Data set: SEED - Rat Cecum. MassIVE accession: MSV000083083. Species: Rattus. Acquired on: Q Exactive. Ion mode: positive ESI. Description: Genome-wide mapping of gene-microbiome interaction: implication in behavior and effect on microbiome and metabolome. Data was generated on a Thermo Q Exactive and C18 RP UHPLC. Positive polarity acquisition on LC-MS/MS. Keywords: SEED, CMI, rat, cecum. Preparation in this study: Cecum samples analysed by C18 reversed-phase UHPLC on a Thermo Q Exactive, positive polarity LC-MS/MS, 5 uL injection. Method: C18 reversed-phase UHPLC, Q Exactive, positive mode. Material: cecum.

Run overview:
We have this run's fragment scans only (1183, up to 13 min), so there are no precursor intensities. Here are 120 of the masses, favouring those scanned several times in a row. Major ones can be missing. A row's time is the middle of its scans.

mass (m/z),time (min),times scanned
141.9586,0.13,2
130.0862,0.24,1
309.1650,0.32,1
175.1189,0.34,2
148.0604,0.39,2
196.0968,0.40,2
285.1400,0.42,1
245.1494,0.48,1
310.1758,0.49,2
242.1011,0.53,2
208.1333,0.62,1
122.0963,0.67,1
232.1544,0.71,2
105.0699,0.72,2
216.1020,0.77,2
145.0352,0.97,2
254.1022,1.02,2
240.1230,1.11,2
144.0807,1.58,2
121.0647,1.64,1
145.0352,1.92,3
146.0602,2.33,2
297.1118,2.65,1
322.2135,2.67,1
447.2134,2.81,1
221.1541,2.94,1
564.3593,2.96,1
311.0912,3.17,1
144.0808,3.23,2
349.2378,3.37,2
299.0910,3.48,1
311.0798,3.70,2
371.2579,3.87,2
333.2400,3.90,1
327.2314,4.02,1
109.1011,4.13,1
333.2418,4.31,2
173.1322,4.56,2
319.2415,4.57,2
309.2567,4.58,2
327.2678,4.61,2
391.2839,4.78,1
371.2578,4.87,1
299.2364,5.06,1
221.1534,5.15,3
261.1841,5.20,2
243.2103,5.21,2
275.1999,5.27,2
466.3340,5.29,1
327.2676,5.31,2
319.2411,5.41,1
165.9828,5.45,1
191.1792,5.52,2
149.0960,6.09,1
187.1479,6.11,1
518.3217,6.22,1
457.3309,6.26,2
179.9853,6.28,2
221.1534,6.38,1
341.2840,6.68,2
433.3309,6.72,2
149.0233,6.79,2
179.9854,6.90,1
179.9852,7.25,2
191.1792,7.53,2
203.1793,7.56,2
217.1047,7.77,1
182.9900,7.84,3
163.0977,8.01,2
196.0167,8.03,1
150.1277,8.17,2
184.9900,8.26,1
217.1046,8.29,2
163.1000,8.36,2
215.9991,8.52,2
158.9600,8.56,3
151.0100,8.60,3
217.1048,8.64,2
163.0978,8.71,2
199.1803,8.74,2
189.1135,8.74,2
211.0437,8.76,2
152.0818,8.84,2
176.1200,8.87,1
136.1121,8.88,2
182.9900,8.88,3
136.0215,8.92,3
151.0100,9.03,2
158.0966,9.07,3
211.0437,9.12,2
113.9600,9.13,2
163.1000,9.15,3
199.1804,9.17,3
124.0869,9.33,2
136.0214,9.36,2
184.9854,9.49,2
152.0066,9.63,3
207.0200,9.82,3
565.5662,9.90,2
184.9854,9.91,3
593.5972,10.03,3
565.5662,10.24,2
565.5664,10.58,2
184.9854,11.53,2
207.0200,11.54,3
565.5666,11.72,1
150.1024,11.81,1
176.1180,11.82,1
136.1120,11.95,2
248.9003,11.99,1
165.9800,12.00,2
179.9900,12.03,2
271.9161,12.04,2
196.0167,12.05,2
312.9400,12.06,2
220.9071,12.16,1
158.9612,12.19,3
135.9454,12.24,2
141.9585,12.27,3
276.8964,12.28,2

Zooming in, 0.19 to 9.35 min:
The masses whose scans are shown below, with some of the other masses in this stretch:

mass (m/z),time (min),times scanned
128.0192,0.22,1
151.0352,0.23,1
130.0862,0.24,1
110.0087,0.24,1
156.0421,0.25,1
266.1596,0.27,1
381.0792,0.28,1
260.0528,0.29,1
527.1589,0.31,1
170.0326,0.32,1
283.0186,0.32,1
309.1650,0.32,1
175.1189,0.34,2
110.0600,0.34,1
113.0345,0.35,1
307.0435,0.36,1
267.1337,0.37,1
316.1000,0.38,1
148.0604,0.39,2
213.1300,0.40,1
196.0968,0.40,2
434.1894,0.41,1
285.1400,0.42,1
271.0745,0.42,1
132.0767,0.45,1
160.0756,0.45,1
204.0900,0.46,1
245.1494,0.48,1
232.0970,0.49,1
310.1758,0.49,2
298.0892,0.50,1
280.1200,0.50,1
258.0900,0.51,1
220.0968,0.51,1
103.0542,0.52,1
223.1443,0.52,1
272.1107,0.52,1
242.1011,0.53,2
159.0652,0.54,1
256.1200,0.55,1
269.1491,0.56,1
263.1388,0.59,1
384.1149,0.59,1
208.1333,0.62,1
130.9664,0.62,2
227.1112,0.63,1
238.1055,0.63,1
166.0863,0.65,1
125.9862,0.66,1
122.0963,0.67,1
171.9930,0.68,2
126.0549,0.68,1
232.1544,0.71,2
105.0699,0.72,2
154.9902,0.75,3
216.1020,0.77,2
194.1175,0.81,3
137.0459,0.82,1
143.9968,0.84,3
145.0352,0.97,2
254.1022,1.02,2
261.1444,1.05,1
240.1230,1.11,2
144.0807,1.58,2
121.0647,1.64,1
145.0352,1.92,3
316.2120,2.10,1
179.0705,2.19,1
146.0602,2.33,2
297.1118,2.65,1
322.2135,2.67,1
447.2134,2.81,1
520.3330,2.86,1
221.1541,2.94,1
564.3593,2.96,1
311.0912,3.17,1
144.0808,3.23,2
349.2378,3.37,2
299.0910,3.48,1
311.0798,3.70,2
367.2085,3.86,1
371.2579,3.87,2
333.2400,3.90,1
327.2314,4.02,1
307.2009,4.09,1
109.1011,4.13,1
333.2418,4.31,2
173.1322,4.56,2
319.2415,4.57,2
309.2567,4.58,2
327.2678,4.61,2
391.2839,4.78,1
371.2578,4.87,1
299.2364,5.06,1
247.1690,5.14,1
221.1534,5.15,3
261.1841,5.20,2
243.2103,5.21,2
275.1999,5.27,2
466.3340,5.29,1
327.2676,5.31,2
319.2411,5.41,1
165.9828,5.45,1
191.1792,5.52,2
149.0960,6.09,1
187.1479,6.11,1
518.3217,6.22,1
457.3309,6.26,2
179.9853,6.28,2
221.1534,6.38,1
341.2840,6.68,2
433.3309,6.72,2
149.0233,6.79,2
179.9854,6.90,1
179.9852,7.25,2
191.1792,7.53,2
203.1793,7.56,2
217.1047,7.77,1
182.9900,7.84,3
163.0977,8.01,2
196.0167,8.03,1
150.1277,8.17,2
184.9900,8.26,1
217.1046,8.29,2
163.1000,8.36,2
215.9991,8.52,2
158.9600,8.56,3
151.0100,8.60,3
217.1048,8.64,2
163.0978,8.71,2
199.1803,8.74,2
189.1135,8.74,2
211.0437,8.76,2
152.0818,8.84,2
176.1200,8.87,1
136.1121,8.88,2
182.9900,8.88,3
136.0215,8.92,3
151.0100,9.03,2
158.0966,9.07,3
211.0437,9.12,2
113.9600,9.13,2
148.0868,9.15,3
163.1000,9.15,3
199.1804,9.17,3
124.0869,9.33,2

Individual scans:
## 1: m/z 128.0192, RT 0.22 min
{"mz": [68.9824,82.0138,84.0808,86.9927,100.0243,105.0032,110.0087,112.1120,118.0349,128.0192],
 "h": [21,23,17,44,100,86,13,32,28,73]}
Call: Reads as magnesium adduct ion (MgC3H6NO3+). (p = 0.86)

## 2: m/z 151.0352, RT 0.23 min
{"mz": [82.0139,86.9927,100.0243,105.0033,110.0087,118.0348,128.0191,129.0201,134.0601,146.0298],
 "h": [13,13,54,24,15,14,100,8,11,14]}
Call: Reads as magnesium adduct ion (MgC5H7N2O2+). (p = 0.79)

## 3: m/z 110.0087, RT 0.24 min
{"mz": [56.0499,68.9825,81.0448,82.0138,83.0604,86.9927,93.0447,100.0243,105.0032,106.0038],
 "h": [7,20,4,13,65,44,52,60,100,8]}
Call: Reads as magnesium adduct ion (MgC3H4NO2+). (p = 0.80)

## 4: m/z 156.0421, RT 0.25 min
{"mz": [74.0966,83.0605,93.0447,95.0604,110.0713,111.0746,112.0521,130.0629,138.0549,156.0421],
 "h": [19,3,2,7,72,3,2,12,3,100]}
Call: Likely inorganic or metal-containing ion. A better scan would help confirm this. (p = 0.78)

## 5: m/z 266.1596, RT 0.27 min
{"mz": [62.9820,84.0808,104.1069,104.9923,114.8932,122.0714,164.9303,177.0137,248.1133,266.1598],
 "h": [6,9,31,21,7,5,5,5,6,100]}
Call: Tentative composition C11H24NO6+. Another ion of the same compound would help confirm this.

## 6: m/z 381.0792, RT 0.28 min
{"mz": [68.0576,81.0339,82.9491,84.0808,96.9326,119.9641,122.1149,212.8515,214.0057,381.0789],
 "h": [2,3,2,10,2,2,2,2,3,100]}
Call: Likely inorganic or metal-containing ion. A better scan would help confirm this. (p = 0.78)

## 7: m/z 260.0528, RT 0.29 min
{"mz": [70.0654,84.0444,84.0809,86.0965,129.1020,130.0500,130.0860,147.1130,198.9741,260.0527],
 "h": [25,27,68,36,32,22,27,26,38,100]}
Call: Tentative composition C11H11NNaO5+. Another ion of the same compound would help confirm this.

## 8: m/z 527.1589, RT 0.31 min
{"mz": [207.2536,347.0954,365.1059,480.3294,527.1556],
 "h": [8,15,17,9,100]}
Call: Tentative composition C18H32NaO16+. (p = 0.54). Likely class: Organooxygen compounds.
Peak assignments:
527.1556 precursor
365.1059 C12H22NaO11+
347.0954 C12H20NaO10+

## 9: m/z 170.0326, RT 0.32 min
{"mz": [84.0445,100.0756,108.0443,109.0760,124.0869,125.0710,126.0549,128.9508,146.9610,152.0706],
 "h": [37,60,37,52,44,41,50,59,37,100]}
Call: Likely inorganic or metal-containing ion. A better scan would help confirm this. (p = 0.78)

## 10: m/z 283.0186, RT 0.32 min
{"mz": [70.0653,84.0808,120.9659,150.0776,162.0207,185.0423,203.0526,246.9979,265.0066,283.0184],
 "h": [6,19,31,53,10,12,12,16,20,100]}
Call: Mass differences fit 2 H2O to 246.9979, HPO3 to 203.0526, H3PO4 to 185.0423, C6H10O5 to 120.9659. Small ions: 70.0653 C4H8N+. Formula: undetermined. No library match.

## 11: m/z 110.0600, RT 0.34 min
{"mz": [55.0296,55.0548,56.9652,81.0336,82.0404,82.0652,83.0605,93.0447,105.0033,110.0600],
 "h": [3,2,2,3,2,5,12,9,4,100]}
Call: Tentative composition C6H8NO+.

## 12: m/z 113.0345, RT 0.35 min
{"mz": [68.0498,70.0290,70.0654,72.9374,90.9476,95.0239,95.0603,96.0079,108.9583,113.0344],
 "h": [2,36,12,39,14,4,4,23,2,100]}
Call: [M+H]+ of C4H4N2O2, probably Uracil, O=c1cc[nH]c(=O)[nH]1.

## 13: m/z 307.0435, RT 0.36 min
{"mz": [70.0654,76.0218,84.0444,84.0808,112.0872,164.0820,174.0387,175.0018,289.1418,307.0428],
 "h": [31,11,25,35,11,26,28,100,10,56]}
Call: [M+K]+ of C10H12N4O5, probably Inosine, O=c1nc[nH]c2c1ncn2C1OC(CO)C(O)C1O. (p = 0.70).
Peak assignments:
307.0428 precursor
175.0018 C5H4KN4O+
164.0820 C8H10N3O+
112.0872 C5H10N3+
84.0808 C5H10N+
84.0444 C4H6NO+
70.0654 C4H8N+

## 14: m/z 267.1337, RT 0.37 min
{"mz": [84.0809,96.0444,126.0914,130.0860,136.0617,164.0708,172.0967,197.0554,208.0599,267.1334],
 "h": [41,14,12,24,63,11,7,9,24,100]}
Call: Tentative composition C13H19N2O4+. Another ion of the same compound would help confirm this. (p = 0.85).
Peak assignments:
267.1334 precursor
208.0599 C10H10NO4+ (loss of C3H9N)
197.0554 C8H9N2O4+ (loss of C5H10)
172.0967 C8H14NO3+ (loss of C5H5NO)
164.0708 C9H10NO2+
130.0860 C6H12NO2+
126.0914 C7H12NO+
96.0444 C5H6NO+
84.0809 C5H10N+

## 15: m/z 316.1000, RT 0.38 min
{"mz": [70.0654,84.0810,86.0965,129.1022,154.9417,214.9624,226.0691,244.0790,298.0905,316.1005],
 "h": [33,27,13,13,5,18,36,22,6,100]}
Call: [M+Na]+ of C11H19NO8, probably N-Acetylmuramic Acid, CC(=O)NC1C(O)OC(CO)C(O)C1OC(C)C(=O)O. (p = 0.79). Likely class: Organooxygen compounds.
Peak assignments:
316.1005 precursor
298.0905 C11H17NNaO7+ (loss of H2O)
244.0790 C8H15NNaO6+ (loss of C3H4O2)
226.0691 C8H13NNaO5+ (loss of C3H6O3)
86.0965 C5H12N+
84.0810 C5H10N+
70.0654 C4H8N+
Candidates for C11H19NO8 [M+Na]+, with the chance of each:
N-Acetylmuramic Acid, CC(=O)NC1C(O)OC(CO)C(O)C1OC(C)C(=O)O: 0.86
other: 0.14

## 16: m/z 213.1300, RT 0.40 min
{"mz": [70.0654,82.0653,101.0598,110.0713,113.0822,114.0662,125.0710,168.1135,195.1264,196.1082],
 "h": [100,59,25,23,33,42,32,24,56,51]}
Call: Formula: undetermined. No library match.

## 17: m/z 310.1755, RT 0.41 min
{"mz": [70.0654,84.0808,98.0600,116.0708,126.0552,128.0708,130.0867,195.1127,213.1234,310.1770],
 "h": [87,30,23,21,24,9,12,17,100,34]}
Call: Likely Pro-Pro-Pro, O=C(O)C1CCCN1C(=O)C1CCCN1C(=O)C1CCCN1 or a close isomer (C15H23N3O4, [M+H]+). (p = 0.77). Likely class: Polypeptides.
Peak assignments:
310.1770 precursor
213.1234 C10H17N2O3+ (loss of C5H7NO)
195.1127 C10H15N2O2+
130.0867 C6H12NO2+
128.0708 C6H10NO2+
126.0552 C6H8NO2+
116.0708 C5H10NO2+
98.0600 C5H8NO+
84.0808 C5H10N+
70.0654 C4H8N+

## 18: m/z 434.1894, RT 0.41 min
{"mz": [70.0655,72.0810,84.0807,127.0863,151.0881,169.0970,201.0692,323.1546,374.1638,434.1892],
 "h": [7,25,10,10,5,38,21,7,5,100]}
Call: Tentative composition C17H32N5O4S2+. (p = 0.64).
Peak assignments:
434.1892 precursor
323.1546 C15H23N4O2S+
169.0970 C8H13N2O2+
127.0863 C6H11N2O+
84.0807 C5H10N+
72.0810 C4H10N+
70.0655 C4H8N+

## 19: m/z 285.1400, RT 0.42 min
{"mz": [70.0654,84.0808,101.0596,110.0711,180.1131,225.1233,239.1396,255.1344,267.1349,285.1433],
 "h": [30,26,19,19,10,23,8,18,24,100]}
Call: Small ions: 84.0808 C5H10N+, 70.0654 C4H8N+. Commonly read as 84.0808 (lysine or pipecolate immonium), 70.0654 (proline immonium), though other structures fit. Formula: undetermined. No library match.

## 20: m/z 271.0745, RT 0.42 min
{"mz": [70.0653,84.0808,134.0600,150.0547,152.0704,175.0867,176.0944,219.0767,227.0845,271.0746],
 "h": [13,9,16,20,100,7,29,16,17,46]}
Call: Tentative composition C11H15N2O4S+. (p = 0.72).
Peak assignments:
271.0746 precursor
227.0845 C10H15N2O2S+ (loss of CO2)
219.0767 C11H11N2O3+
176.0944 C10H12N2O+•
175.0867 C10H11N2O+ (loss of CH4O3S)
152.0704 C8H10NO2+
150.0547 C8H8NO2+
134.0600 C8H8NO+
84.0808 C5H10N+
70.0653 C4H8N+
Candidates for C11H14N2O4S [M+H]+, with the chance of each:
Cc1ncc(CO)c(C2NC(C(=O)O)CS2)c1O: 0.33
other: 0.67

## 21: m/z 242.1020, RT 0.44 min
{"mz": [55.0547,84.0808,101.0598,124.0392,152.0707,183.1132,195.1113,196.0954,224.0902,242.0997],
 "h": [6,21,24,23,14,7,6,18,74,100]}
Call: Small ions: 152.0707 C8H10NO2+, 124.0392 C6H6NO2+, 101.0598 C5H9O2+, 84.0808 C5H10N+, 55.0547 C4H7+. Commonly read as 84.0808 (lysine or pipecolate immonium), though other structures fit. Formula: undetermined. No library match.

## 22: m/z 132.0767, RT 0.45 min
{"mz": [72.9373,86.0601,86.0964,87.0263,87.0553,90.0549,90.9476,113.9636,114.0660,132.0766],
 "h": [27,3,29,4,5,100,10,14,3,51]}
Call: [M+H]+ of C4H9N3O2, probably Creatine, CN(CC(=O)O)C(=N)N. (p = 0.87). Likely class: Carboxylic acids and derivatives.
Peak assignments:
132.0766 precursor
90.0549 C3H8NO2+ (loss of CH2N2)
87.0553 C3H7N2O+ (loss of CH3NO)
Candidates for C4H9N3O2 [M+H]+, with the chance of each:
Creatine, CN(CC(=O)O)C(=N)N: 0.87
other: 0.13

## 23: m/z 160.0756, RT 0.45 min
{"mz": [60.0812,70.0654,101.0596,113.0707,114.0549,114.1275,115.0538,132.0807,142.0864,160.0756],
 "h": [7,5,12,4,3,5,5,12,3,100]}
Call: C10H10NO+; most likely C10H9NO as [M+H]+. No structure assigned.

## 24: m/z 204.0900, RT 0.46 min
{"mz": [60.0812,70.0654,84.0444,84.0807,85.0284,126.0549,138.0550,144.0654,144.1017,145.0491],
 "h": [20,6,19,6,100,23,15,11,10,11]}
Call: Small ions: 138.0550 C7H8NO2+, 84.0807 C5H10N+, 84.0444 C4H6NO+, 70.0654 C4H8N+, 60.0812 C3H10N+. Commonly read as 84.0444 (glutamate or glutamine fragment), though other structures fit. Formula: undetermined. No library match.

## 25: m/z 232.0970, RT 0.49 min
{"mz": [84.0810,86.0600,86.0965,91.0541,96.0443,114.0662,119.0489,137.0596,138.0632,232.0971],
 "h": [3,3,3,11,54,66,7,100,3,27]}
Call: Tentative composition C13H14NO3+. (p = 0.58).
Peak assignments:
232.0971 precursor
137.0596 C8H9O2+ (loss of C5H5NO)
119.0489 C8H7O+
96.0443 C5H6NO+
91.0541 C7H7+
Candidates for C13H14NO3 [M]+, with the chance of each:
Oc1ccc[n+](CCc2ccc(O)c(O)c2)c1 (in silico): 0.18
other: 0.82

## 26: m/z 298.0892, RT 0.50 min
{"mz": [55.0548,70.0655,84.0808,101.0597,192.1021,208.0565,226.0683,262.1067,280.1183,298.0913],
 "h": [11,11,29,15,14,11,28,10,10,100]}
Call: C11H17NNaO7+; most likely C11H17NO7 as [M+Na]+. No structure assigned. A better scan would help confirm this. (p = 0.92).
Peak assignments:
298.0913 precursor
226.0683 C8H13NNaO5+ (loss of C3H4O2)
101.0597 C5H9O2+
84.0808 C5H10N+
70.0655 C4H8N+
55.0548 C4H7+
Candidates for C11H17NO7 [M+Na]+, with the chance of each:
CC(O)=NC1C2OCC(O2)C(O)C1OC(C)C(=O)O: 0.43
CC(=O)NC1C2COC(O2)C(O)C1OC(C)C(=O)O: 0.04
other: 0.53

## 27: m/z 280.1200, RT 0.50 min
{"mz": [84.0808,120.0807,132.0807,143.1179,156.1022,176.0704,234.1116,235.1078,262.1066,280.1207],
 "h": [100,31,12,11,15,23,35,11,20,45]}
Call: Tentative composition C14H18NO5+. (p = 0.73).
Peak assignments:
280.1207 precursor
262.1066 C14H16NO4+ (loss of H2O)
234.1116 C13H16NO3+ (loss of CH2O2)
176.0704 C10H10NO2+
156.1022 C8H14NO2+
132.0807 C9H10N+
120.0807 C8H10N+
84.0808 C5H10N+

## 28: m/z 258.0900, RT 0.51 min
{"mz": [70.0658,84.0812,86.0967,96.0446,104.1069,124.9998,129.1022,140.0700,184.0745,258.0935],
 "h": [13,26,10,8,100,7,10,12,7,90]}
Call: Small ions: 129.1022 C6H13N2O+, 104.1069 C5H14NO+, 96.0446 C5H6NO+, 86.0967 C5H12N+, 84.0812 C5H10N+. Commonly read as 104.1069 (choline), 84.0812 (lysine or pipecolate immonium), though other structures fit. Tentative formulas, best first: C10H16N3O3S+, score 0.32. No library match.

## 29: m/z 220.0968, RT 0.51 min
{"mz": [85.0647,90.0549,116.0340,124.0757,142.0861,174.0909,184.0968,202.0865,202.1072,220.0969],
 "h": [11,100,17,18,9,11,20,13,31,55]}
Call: Tentative composition C12H14NO3+. (p = 0.71).
Peak assignments:
220.0969 precursor
202.0865 C12H12NO2+ (loss of H2O)
174.0909 C11H12NO+ (loss of CH2O2)
124.0757 C7H10NO+ (loss of C5H4O2)
116.0340 C4H6NO3+
90.0549 C3H8NO2+
85.0647 C5H9O+

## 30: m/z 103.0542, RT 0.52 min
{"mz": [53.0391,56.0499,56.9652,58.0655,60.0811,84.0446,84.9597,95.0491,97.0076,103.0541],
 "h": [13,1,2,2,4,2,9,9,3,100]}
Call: The ion is C8H7+.

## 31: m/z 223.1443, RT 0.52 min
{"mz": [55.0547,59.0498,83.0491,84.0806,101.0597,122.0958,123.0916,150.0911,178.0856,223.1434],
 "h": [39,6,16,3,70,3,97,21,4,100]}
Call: Tentative composition C12H19N2O2+. (p = 0.84).
Peak assignments:
223.1434 precursor
178.0856 C10H12NO2+ (loss of C2H7N)
150.0911 C9H12NO+ (loss of C3H7NO)
123.0916 C7H11N2+
101.0597 C5H9O2+
83.0491 C5H7O+
59.0498 C3H7O+
55.0547 C4H7+

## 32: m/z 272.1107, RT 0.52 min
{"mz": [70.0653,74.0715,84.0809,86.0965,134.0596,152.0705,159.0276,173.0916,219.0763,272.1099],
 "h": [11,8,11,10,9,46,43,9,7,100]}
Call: Tentative composition C10H19NNaO6+. Another ion of the same compound would help confirm this. (p = 0.65).
Peak assignments:
272.1099 precursor
152.0705 C8H10NO2+
134.0596 C8H8NO+
86.0965 C5H12N+
84.0809 C5H10N+
70.0653 C4H8N+

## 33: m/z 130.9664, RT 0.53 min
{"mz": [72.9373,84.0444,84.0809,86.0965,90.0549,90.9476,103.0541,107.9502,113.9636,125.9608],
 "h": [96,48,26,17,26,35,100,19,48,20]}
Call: Reads as iron adduct ion (FeC2H5NO2+). (p = 0.97)

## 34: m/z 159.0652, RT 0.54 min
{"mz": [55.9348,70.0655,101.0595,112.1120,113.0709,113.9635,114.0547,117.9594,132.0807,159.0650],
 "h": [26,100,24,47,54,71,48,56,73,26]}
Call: Small ions: 114.0547 C5H8NO2+, 113.0709 C5H9N2O+, 101.0595 C5H9O2+. Formula: undetermined. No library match.

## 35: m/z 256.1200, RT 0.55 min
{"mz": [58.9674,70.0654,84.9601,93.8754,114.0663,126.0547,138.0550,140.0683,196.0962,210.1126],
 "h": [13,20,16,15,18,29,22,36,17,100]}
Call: Small ions: 114.0663 C4H8N3O+, 70.0654 C4H8N+. Commonly read as 70.0654 (proline immonium), though other structures fit. Formula: undetermined. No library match.

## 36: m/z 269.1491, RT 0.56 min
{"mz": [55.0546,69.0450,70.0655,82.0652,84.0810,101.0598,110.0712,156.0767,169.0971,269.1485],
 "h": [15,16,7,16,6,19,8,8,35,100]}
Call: Tentative composition C13H21N2O4+. Another ion of the same compound would help confirm this. (p = 0.80).
Peak assignments:
269.1485 precursor
169.0971 C8H13N2O2+
101.0598 C5H9O2+
84.0810 C5H10N+
82.0652 C5H8N+
70.0655 C4H8N+
69.0450 C3H5N2+
55.0546 C4H7+

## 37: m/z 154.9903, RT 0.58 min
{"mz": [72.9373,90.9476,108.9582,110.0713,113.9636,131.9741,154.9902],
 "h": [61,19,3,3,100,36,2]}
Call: Likely inorganic or metal-containing ion. (p = 0.80)

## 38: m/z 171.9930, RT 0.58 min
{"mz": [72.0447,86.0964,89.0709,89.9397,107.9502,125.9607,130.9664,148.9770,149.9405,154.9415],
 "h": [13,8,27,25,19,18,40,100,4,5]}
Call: Likely inorganic or metal-containing ion. (p = 0.80)

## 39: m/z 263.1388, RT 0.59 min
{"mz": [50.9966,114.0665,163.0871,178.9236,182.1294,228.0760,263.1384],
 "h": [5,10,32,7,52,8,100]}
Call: The ion is C14H19N2O3+. A better scan would help confirm this. (p = 0.95).
Peak assignments:
263.1384 precursor
163.0871 C9H11N2O+

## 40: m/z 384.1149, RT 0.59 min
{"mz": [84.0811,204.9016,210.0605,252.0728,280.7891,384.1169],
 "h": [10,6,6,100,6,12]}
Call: [M+H]+ of C14H17N5O8, probably S-N6-succinyladenosine, O=C(O)CC(Nc1ncnc2c1ncn2C1OC(CO)C(O)C1O)C(=O)O. (p = 0.77).
Peak assignments:
384.1169 precursor
252.0728 C9H10N5O4+ (piece *n1cnc2c(NC(CC(=O)O)C(=O)O)ncnc21)
210.0605 C6H12NO7+
84.0811 C5H10N+
Candidates for C14H17N5O8 [M+H]+, with the chance of each:
S-N6-succinyladenosine, O=C(O)CC(Nc1ncnc2c1ncn2C1OC(CO)C(O)C1O)C(=O)O: 0.77
other: 0.23

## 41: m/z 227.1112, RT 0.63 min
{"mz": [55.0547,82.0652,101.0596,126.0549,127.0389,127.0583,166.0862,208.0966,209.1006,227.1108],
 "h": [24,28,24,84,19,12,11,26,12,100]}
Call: The ion is C11H16NO4+. What was isolated is the M+1 isotope of that ion. (p = 0.95)

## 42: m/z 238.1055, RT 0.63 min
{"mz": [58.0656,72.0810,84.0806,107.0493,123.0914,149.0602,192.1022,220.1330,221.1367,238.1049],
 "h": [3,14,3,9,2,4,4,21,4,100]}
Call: Tentative composition C10H17NNaO4+. Another ion of the same compound would help confirm this.

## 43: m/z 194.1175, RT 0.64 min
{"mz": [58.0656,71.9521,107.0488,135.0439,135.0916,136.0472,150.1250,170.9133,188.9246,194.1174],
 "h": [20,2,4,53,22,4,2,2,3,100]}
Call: C11H16NO2+; most likely C11H15NO2 as [M+H]+. No structure assigned. A better scan would help confirm this. (p = 0.90).
Peak assignments:
194.1174 precursor
135.0439 C8H7O2+ (loss of C3H9N)
107.0488 C7H7O+ (loss of C4H9NO)
58.0656 C3H8N+

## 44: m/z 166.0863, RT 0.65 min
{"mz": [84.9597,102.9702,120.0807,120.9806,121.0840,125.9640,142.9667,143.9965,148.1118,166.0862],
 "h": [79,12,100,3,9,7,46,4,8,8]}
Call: [M+H]+ of C9H11NO2, probably Phenylalanine, NC(Cc1ccccc1)C(=O)O. Some main peaks are unassigned, so the spectrum may be mixed.

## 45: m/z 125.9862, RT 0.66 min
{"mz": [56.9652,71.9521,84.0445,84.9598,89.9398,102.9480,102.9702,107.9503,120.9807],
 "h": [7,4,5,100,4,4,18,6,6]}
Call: Likely inorganic or metal-containing ion. (p = 0.80)

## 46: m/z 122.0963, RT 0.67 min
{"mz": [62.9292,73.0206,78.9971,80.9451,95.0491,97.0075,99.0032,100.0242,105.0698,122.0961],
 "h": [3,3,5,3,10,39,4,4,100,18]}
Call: The ion is C8H12N+. (p = 0.98). Likely class: Benzene and substituted derivatives. A better scan would help confirm this.
Peak assignments:
122.0961 precursor
105.0698 C8H9+ (loss of NH3)

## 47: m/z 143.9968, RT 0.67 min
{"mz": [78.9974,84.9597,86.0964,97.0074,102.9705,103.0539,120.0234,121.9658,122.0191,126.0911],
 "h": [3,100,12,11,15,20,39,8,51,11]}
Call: Likely inorganic or metal-containing ion. A better scan would help confirm this. (p = 0.78)

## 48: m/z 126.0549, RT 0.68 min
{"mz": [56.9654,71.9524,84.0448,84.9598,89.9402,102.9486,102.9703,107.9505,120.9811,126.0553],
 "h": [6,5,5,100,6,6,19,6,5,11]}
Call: The ion is C6H8NO2+. A better scan would help confirm this. Some main peaks are unassigned, so the spectrum may be mixed.

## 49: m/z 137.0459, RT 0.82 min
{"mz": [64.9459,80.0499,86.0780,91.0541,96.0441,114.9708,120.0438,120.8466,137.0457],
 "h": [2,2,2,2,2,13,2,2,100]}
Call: Tentative composition C5H5N4O+.

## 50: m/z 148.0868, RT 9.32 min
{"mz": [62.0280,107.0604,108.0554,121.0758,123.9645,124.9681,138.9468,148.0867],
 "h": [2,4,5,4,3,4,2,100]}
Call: The ion is C8H10N3+. (p = 1.00).
Peak assignments:
148.0867 precursor
121.0758 C7H9N2+ (loss of HCN)
108.0554 C5H6N3+ (loss of C3H4)
107.0604 C6H7N2+ (loss of C2H3N)

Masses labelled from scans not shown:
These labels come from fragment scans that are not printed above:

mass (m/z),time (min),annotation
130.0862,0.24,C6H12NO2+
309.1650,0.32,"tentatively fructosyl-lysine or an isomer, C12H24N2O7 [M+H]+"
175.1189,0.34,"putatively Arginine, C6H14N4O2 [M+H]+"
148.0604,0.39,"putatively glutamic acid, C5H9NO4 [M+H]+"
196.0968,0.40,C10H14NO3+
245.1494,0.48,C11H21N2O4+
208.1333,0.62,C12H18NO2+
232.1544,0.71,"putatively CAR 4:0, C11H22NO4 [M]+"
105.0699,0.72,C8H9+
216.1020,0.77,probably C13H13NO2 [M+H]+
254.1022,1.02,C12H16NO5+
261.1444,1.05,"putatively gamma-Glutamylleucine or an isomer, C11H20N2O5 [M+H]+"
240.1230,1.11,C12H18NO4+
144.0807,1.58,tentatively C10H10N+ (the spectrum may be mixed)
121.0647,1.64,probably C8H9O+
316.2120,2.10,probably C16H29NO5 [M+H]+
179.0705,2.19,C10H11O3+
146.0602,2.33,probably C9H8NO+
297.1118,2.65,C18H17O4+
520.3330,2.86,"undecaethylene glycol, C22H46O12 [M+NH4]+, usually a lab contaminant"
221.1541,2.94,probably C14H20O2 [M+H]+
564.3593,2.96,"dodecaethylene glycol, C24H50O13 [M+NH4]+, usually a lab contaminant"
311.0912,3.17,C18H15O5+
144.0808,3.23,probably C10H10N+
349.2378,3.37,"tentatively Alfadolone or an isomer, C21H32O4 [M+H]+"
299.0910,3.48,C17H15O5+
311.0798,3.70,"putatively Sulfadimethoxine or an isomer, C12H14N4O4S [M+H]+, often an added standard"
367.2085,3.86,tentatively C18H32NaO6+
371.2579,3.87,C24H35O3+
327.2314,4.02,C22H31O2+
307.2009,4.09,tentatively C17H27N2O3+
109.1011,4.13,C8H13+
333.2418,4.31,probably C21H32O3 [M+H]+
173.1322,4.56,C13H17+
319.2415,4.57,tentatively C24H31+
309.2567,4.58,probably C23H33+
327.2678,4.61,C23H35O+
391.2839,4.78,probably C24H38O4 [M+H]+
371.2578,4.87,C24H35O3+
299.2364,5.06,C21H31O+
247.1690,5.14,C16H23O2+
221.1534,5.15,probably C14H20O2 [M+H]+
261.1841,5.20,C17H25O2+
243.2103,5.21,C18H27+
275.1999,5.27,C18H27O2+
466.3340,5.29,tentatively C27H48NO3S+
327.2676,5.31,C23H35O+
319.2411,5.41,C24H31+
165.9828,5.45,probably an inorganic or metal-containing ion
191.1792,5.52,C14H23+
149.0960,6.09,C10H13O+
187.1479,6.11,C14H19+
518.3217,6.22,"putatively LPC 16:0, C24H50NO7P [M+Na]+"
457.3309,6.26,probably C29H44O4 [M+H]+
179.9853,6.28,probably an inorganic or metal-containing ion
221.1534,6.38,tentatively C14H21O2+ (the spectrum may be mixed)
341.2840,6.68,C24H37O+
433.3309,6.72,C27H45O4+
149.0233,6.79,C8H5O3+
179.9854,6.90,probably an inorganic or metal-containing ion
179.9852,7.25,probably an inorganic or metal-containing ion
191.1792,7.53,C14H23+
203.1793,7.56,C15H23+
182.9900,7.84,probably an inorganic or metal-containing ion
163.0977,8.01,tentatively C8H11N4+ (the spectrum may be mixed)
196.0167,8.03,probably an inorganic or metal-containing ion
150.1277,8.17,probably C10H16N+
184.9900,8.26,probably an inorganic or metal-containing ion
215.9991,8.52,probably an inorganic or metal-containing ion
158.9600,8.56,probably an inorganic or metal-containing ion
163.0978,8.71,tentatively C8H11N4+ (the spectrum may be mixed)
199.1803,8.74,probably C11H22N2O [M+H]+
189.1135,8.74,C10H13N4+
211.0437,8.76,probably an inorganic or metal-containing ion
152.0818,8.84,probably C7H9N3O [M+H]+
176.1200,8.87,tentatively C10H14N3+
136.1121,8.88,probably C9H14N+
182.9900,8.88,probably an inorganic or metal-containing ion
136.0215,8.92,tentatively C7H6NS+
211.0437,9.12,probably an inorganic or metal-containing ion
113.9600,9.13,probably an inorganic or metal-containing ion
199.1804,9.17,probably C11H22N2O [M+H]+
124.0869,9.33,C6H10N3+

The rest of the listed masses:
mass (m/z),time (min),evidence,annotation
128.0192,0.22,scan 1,probably a magnesium adduct ion
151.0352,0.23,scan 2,probably a magnesium adduct ion
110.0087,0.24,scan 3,probably a magnesium adduct ion
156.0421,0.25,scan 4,probably an inorganic or metal-containing ion
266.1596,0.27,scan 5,tentatively C11H24NO6+
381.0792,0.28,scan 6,probably an inorganic or metal-containing ion
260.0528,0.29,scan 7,tentatively C11H11NNaO5+
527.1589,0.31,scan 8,tentatively C18H32NaO16+
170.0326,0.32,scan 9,probably an inorganic or metal-containing ion
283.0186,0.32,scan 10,unlabelled
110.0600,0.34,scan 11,tentatively C6H8NO+
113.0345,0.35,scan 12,"likely Uracil, C4H4N2O2 [M+H]+"
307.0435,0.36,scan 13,"likely Inosine, C10H12N4O5 [M+K]+"
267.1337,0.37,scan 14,tentatively C13H19N2O4+
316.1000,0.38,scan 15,"likely N-Acetylmuramic Acid, C11H19NO8 [M+Na]+"
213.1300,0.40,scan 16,unlabelled
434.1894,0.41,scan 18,tentatively C17H32N5O4S2+
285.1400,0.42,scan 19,unlabelled
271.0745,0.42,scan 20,tentatively C11H15N2O4S+
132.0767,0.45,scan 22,"likely Creatine, C4H9N3O2 [M+H]+"
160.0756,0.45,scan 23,probably C10H9NO [M+H]+
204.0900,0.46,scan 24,unlabelled
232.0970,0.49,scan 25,tentatively C13H14NO3+
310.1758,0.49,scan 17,"likely Pro-Pro-Pro or an isomer, C15H23N3O4 [M+H]+"
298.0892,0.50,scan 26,probably C11H17NO7 [M+Na]+
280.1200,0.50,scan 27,tentatively C14H18NO5+
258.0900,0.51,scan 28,unlabelled
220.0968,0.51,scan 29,tentatively C12H14NO3+
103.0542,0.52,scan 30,probably C8H7+
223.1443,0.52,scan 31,tentatively C12H19N2O2+
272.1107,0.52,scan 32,tentatively C10H19NNaO6+
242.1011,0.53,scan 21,unlabelled
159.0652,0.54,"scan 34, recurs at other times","unlabelled (perhaps background, or a peak's tail)"
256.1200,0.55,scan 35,unlabelled
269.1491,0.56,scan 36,tentatively C13H21N2O4+
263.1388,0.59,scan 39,probably C14H19N2O3+
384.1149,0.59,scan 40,"likely S-N6-succinyladenosine, C14H17N5O8 [M+H]+"
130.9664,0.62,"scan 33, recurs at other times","probably an iron adduct ion (perhaps background, or a peak's tail)"
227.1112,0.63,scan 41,perhaps an isotope peak of C11H16NO4+
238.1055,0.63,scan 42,tentatively C10H17NNaO4+
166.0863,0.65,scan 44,"likely Phenylalanine, C9H11NO2 [M+H]+ (the spectrum may be mixed)"
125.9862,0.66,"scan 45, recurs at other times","probably an inorganic or metal-containing ion (perhaps background, or a peak's tail)"
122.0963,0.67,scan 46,probably C8H12N+
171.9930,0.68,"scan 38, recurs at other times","probably an inorganic or metal-containing ion (perhaps background, or a peak's tail)"
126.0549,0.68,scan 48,probably C6H8NO2+ (the spectrum may be mixed)
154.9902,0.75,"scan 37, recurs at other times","probably an inorganic or metal-containing ion (perhaps background, or a peak's tail)"
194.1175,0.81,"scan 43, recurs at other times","probably C11H15NO2 [M+H]+ (perhaps background, or a peak's tail)"
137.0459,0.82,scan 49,tentatively C5H5N4O+
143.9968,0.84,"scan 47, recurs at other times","probably an inorganic or metal-containing ion (perhaps background, or a peak's tail)"
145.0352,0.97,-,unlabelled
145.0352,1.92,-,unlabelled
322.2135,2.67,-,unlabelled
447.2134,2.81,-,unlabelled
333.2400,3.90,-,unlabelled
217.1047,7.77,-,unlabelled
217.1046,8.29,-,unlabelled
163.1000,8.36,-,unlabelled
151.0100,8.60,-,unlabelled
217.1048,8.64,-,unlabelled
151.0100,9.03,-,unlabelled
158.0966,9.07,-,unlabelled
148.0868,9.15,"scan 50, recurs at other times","C8H10N3+ (perhaps background, or a peak's tail)"
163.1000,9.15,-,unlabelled